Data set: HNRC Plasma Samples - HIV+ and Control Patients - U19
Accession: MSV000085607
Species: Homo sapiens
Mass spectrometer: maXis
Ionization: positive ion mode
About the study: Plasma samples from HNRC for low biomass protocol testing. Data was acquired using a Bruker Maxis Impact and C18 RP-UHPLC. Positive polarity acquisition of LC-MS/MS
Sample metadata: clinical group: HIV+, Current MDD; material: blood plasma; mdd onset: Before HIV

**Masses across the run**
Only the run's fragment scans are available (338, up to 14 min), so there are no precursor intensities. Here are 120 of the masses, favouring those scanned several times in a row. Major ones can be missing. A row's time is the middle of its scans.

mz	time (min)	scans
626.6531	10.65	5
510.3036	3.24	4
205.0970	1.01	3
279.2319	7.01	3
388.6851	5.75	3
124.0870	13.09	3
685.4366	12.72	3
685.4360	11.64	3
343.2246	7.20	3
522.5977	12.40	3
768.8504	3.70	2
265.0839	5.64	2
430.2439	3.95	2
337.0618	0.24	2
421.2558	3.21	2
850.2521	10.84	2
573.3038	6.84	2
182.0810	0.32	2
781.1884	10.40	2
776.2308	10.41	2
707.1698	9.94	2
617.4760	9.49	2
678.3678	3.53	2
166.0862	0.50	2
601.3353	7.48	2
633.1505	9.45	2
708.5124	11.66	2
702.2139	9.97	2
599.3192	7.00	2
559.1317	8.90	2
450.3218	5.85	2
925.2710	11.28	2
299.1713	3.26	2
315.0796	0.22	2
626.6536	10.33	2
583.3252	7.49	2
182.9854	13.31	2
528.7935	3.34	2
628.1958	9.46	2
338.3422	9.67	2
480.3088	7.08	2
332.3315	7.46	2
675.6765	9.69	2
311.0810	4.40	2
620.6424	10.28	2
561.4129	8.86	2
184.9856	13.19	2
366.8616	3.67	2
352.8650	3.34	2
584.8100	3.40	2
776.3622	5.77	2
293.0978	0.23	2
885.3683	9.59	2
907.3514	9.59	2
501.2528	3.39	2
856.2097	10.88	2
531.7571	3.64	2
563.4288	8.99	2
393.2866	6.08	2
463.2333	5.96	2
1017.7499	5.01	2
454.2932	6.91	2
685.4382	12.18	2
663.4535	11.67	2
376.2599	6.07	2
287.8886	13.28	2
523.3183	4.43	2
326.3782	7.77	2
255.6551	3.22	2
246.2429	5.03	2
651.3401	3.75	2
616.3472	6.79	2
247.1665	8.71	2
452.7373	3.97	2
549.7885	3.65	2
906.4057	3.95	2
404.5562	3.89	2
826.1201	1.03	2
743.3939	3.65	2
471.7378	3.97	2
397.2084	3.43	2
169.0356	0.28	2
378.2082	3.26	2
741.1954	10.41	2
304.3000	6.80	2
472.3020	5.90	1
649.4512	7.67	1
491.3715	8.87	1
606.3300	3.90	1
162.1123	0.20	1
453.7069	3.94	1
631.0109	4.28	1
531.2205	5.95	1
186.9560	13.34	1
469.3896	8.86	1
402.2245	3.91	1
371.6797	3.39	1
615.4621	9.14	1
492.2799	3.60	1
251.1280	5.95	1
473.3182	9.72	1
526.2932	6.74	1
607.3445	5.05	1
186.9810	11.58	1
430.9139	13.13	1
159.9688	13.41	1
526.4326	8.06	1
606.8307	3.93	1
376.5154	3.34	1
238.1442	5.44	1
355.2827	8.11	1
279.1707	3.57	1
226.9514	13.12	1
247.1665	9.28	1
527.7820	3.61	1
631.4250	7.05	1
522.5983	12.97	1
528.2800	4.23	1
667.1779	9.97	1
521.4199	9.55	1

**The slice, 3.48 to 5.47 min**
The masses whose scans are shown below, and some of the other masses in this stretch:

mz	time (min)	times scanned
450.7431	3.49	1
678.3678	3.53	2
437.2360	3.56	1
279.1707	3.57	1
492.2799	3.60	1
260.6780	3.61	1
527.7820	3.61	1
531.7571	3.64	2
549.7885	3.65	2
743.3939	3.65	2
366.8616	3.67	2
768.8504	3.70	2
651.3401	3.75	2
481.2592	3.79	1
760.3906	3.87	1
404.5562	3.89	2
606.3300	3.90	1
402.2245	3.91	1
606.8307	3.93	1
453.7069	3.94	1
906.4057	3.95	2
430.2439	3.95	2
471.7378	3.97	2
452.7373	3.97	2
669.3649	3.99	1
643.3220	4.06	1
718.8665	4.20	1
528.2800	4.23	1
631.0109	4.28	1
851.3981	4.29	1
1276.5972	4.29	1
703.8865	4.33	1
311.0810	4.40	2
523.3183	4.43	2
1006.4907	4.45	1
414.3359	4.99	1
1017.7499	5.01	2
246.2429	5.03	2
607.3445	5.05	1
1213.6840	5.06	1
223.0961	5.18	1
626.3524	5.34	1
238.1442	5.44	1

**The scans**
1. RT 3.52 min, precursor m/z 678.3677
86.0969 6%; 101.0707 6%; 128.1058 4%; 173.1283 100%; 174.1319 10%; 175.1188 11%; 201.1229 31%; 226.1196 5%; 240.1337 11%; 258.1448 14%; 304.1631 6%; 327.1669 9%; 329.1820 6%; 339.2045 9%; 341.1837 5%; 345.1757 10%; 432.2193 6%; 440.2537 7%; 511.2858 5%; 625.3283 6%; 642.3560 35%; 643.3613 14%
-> Low-mass fragments fit 173.1283 C8H17N2O2+, 101.0707 C4H9N2O+, 86.0969 C5H12N+.

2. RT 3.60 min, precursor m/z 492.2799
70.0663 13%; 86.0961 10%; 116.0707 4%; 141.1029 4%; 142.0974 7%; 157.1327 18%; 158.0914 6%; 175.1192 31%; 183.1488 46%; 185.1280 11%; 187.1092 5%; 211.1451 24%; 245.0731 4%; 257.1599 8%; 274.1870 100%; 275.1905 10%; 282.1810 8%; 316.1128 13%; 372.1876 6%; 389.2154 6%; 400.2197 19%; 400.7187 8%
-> Low-mass fragments fit 142.0974 C6H12N3O+, 86.0961 C5H12N+.

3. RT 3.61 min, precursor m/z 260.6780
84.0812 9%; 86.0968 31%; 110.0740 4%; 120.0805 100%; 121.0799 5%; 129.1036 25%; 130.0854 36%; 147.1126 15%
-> Unassigned.

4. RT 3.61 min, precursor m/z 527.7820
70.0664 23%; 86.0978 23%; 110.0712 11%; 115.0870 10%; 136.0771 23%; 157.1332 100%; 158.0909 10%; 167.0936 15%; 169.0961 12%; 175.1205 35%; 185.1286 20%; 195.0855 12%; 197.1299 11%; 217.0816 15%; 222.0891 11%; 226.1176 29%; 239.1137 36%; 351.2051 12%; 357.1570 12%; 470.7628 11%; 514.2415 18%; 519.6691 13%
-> Low-mass fragments fit 157.1332 C8H17N2O+, 115.0870 C5H11N2O+, 110.0712 C5H8N3+.

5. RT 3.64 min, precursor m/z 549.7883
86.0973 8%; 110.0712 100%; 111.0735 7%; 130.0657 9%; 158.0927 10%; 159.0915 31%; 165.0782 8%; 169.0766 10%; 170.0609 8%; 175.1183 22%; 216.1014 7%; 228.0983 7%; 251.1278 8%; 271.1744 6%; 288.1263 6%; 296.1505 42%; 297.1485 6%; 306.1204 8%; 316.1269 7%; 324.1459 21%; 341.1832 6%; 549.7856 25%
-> Low-mass fragments fit 159.0915 C10H11N2+, 110.0712 C5H8N3+. Possible markers: 159.0915 (tryptophan immonium), 110.0712 (histidine immonium).

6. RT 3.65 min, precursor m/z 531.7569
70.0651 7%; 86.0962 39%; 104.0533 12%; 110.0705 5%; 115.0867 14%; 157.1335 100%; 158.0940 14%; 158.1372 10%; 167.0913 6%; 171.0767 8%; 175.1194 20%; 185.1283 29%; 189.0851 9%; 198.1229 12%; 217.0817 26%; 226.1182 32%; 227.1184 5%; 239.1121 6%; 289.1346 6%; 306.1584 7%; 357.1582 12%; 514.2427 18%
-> Low-mass fragments fit 167.0913 C6H15O5+, 157.1335 C8H17N2O+, 115.0867 C5H11N2O+, 110.0705 C5H8N3+, 86.0962 C5H12N+, 70.0651 C4H8N+. Possible markers: 86.0962 (leucine or isoleucine immonium).

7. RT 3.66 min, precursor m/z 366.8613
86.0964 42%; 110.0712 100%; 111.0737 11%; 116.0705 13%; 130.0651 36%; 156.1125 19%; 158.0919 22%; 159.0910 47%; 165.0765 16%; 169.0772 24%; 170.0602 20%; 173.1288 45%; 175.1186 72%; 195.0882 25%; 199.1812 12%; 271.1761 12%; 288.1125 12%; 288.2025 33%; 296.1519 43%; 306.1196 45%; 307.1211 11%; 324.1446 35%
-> Low-mass fragments fit 159.0910 C10H11N2+, 158.0919 C6H12N3O2+, 156.1125 C7H14N3O+, 130.0651 C9H8N+, 116.0705 C5H10NO2+, 110.0712 C5H8N3+, 86.0964 C5H12N+. Possible markers: 159.0910 (tryptophan immonium), 130.0651 (indole methylene), 110.0712 (histidine immonium).

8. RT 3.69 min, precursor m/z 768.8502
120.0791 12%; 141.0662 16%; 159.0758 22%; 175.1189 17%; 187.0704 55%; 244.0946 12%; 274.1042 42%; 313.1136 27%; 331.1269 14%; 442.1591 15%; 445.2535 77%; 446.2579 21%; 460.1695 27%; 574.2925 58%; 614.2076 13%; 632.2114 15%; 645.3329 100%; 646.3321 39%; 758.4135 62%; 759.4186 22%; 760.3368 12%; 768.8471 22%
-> Low-mass fragments fit 159.0758 C6H11N2O3+.

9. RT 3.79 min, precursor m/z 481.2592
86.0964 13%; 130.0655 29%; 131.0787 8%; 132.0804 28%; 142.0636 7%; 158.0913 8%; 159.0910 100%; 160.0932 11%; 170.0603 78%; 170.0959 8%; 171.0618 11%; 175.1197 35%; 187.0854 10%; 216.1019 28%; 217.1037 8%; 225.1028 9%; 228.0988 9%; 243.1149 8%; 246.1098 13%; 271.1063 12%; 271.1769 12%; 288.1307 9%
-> Low-mass fragments fit 170.0959 C12H12N+, 159.0910 C10H11N2+, 132.0804 C9H10N+, 130.0655 C9H8N+, 86.0964 C5H12N+. Possible markers: 159.0910 (tryptophan immonium), 130.0655 (indole methylene).

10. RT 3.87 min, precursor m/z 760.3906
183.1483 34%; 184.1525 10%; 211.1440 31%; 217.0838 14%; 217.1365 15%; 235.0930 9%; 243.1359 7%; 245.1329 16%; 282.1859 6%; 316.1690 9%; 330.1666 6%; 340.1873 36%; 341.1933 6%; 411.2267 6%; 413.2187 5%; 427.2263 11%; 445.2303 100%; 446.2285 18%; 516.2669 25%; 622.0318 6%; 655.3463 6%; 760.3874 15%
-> Ion C33H58N7O11S+, likely [M+H]+ of C33H57N7O11S; structure open. Confidence 0.74. Class: Polypeptides.
Peak assignments:
  183.1483 = C10H19N2O+
  211.1440 = C11H19N2O2+
  217.0838 = C9H9N6O+
  217.1365 = C10H21N2OS+
  245.1329 = C19H17+
  282.1859 = C19H24NO+
  760.3874 = C33H58N7O11S+ precursor

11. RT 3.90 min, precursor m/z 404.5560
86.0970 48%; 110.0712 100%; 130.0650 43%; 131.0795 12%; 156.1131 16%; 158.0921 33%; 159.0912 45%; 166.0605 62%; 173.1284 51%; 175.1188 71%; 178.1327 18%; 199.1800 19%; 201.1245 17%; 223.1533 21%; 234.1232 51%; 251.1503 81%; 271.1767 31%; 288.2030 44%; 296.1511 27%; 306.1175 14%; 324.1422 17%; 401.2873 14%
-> Low-mass fragments fit 173.1284 C8H17N2O2+, 159.0912 C10H11N2+, 158.0921 C6H12N3O2+, 156.1131 C7H14N3O+, 130.0650 C9H8N+, 110.0712 C5H8N3+, 86.0970 C5H12N+. Possible markers: 159.0912 (tryptophan immonium), 130.0650 (indole methylene), 110.0712 (histidine immonium).

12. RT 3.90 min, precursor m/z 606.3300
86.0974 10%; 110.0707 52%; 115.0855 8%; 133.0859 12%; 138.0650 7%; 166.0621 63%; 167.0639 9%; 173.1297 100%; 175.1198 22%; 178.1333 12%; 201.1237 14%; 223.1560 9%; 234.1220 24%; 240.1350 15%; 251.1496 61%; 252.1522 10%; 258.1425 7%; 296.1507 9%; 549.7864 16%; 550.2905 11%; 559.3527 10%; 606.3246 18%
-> Low-mass fragments fit 133.0859 C6H13O3+, 110.0707 C5H8N3+. Possible markers: 110.0707 (histidine immonium).

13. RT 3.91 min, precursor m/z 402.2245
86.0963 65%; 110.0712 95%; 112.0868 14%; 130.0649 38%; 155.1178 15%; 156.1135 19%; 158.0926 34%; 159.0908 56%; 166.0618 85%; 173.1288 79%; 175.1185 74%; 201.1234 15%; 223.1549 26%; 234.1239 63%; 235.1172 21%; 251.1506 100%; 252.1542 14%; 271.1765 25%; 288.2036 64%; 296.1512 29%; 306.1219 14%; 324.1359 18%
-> Low-mass fragments fit 159.0908 C10H11N2+, 155.1178 C8H15N2O+, 130.0649 C9H8N+, 112.0868 C5H10N3+, 110.0712 C5H8N3+, 86.0963 C5H12N+. Possible markers: 159.0908 (tryptophan immonium), 130.0649 (indole methylene), 110.0712 (histidine immonium).

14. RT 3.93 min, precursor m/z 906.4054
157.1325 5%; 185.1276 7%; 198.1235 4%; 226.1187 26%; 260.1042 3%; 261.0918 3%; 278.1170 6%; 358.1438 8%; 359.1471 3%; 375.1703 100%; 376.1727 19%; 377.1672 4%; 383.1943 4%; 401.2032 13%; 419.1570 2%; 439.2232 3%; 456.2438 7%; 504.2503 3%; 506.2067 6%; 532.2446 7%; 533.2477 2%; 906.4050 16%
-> Tentatively CSCCC(NC(=O)C(CCC(N)=O)NC(=O)C1CCCN1C(=O)C(CCSC)NC(=O)C(CC(=O)O)NC(=O)C(NC(=O)C(CC(C)C)NC(=O)C(C)N)C(C)O)C(=O)O or a related isomer (C37H63N9O13S2, [M+H]+). Confidence 0.52.
Structure candidates for C37H63N9O13S2 [M+H]+, most likely first:
  CSCCC(NC(=O)C(CCC(N)=O)NC(=O)C1CCCN1C(=O)C(CCSC)NC(=O)C(CC(=O)O)NC(=O)C(NC(=O)C(CC(C)C)NC(=O)C(C)N)C(C)O)C(=O)O 40%
  CSCCC(NC(=O)C(CCC(N)=O)NC(=O)C1CCCN1C(=O)C(CCSC)NC(=O)C(CC(=O)O)NC(=O)C(NC(=O)C(C)NC(=O)C(N)CC(C)C)C(C)O)C(=O)O (in silico) 3%
  not listed 57%
Peak assignments:
  157.1325 = C8H17N2O+
  185.1276 = C9H17N2O2+
  906.4050 = C37H64N9O13S2+ precursor

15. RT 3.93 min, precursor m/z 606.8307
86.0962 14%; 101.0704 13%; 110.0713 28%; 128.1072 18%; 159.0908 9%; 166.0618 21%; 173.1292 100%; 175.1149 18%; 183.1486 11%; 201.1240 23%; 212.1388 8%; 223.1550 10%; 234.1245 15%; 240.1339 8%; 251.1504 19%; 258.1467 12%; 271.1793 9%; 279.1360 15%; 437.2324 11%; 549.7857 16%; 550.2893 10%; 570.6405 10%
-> Low-mass fragments fit 159.0908 C10H11N2+, 128.1072 C7H14NO+, 110.0713 C5H8N3+, 101.0704 C4H9N2O+, 86.0962 C5H12N+. Possible markers: 110.0713 (histidine immonium).

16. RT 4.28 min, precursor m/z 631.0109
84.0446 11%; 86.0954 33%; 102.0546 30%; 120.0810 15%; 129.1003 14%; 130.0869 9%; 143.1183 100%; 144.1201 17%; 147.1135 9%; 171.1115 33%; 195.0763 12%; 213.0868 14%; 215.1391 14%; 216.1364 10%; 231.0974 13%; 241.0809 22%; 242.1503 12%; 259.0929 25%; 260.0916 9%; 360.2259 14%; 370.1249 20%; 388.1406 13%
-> Low-mass fragments fit 143.1183 C7H15N2O+, 120.0810 C8H10N+, 102.0546 C4H8NO2+, 84.0446 C4H6NO+.

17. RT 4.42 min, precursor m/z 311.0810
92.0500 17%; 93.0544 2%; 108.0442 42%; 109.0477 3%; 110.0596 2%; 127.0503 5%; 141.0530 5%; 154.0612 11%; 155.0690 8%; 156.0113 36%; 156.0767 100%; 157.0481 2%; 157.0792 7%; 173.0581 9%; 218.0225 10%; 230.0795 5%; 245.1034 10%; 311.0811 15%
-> [M+H]+ of C12H14N4O4S, probably Sulfadimethoxine, COc1cc(NS(=O)(=O)c2ccc(N)cc2)nc(OC)n1. Confidence 0.79. Class: Benzene and substituted derivatives.
Structure candidates for C12H14N4O4S [M+H]+, most likely first:
  Sulfadimethoxine, COc1cc(NS(=O)(=O)c2ccc(N)cc2)nc(OC)n1 79%
  sulphamoprine, COc1cc(OC)nc(NS(=O)(=O)c2ccc(N)cc2)n1 9%
  Sulfadoxine, COc1ncnc(NS(=O)(=O)c2ccc(N)cc2)c1OC 5%
  not listed 7%
Peak assignments:
  92.0500 = C6H6N+ from *c1ccc(N)cc1
  108.0442 = C6H6NO+
  127.0503 = C5H7N2O2+
  154.0612 = C6H8N3O2+ from *Nc1cc(OC)nc(OC)n1
  156.0113 = C6H6NO2S+ from *S(=O)(=O)c1ccc(N)cc1
  156.0767 = C6H10N3O2+ from *Nc1cc(OC)nc(OC)n1
  218.0225 = C6H8N3O4S+ from *S(=O)(=O)Nc1cc(OC)nc(OC)n1
  245.1034 = C12H13N4O2+ loss of H2O2S
  311.0811 = C12H15N4O4S+ precursor

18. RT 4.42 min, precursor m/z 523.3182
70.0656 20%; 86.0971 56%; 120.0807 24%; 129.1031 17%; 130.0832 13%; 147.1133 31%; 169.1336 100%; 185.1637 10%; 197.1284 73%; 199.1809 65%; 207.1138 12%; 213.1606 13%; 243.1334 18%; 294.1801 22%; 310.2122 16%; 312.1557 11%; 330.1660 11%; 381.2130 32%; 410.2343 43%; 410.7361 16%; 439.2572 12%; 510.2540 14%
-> Low-mass fragments fit 169.1336 C9H17N2O+, 120.0807 C8H10N+, 70.0656 C4H8N+. Possible markers: 120.0807 (phenylalanine immonium), 70.0656 (proline immonium).

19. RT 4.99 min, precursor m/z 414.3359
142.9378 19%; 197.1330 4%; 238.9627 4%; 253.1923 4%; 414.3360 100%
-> Tentative composition C27H44NO2+.

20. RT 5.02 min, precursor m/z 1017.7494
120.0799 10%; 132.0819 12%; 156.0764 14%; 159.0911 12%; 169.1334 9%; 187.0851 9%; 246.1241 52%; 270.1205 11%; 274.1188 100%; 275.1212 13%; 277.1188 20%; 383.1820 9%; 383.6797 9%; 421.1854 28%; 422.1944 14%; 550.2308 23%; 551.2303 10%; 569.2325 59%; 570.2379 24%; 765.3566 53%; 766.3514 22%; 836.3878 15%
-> Low-mass fragments fit 169.1334 C9H17N2O+, 159.0911 C10H11N2+, 156.0764 C6H10N3O2+, 120.0799 C8H10N+.

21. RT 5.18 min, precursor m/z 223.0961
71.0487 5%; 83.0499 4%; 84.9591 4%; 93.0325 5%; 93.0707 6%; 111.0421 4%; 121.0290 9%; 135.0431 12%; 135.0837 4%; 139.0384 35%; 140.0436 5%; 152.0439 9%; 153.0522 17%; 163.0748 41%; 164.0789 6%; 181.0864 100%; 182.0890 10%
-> Ion formula C12H15O4+; adduct and structure open. Confidence 1.00. Class: Fatty Acyls.
Peak assignments:
  71.0487 = C4H7O+
  93.0325 = C6H5O+
  93.0707 = C7H9+
  121.0290 = C7H5O2+
  135.0431 = C8H7O2+ loss of C4H8O2
  139.0384 = C7H7O3+ loss of C5H8O
  163.0748 = C10H11O2+ loss of C2H4O2
  181.0864 = C10H13O3+ loss of C2H2O

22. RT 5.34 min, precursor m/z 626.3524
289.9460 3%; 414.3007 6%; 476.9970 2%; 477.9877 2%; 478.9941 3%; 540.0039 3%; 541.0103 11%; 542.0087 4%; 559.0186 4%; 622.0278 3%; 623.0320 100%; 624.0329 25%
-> Ion formula C32H52NO11+; adduct and structure open. Some main peaks are unassigned, so the spectrum may be mixed.

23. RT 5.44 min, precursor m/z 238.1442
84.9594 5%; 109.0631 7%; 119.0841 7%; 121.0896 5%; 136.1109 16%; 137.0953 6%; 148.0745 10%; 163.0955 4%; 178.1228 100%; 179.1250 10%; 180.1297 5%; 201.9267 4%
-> Ion C13H20NO3+, likely [M+H]+ of C13H19NO3; structure open. A better scan would help confirm this. Confidence 0.82.
Peak assignments:
  137.0953 = C9H13O+
  148.0745 = C9H10NO+ loss of C4H10O2
  178.1228 = C11H16NO+ loss of C2H4O2

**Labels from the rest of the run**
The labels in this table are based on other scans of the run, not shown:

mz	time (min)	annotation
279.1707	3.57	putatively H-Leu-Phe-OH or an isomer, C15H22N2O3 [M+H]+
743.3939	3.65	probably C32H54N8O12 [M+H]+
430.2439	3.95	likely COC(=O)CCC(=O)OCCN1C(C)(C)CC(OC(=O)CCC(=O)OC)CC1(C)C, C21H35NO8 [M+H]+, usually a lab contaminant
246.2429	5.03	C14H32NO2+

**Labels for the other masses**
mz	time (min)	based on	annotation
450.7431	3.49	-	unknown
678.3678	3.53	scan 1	unknown
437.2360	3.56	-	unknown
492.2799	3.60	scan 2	unknown
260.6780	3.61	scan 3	unknown
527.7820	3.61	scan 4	unknown
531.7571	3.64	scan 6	unknown
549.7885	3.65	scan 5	unknown
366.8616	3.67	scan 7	unknown
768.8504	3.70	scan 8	unknown
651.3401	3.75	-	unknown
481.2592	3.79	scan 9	unknown
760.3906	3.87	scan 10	probably C33H57N7O11S [M+H]+
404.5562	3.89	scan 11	unknown
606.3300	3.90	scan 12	unknown
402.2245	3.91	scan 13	unknown
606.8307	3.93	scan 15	unknown
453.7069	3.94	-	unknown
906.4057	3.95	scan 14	tentatively CSCCC(NC(=O)C(CCC(N)=O)NC(=O)C1CCCN1C(=O)C(CCSC)NC(=O)C(CC(=O)O)NC(=O)C(NC(=O)C(CC(C)C)NC(=O)C(C)N)C(C)O)C(=O)O or an isomer, C37H63N9O13S2 [M+H]+
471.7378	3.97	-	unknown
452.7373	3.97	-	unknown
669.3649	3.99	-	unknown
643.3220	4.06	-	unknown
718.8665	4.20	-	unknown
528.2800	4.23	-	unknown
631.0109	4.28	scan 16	unknown
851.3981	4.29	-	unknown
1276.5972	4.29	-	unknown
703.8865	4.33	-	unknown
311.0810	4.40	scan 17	likely Sulfadimethoxine, C12H14N4O4S [M+H]+, often an added standard
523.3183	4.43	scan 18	unknown
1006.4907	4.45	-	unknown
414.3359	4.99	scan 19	tentatively C27H44NO2+
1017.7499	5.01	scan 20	unknown
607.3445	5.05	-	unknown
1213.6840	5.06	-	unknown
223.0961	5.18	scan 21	C12H15O4+
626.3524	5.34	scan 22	probably C32H52NO11+ (the spectrum may be mixed)
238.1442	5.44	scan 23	probably C13H19NO3 [M+H]+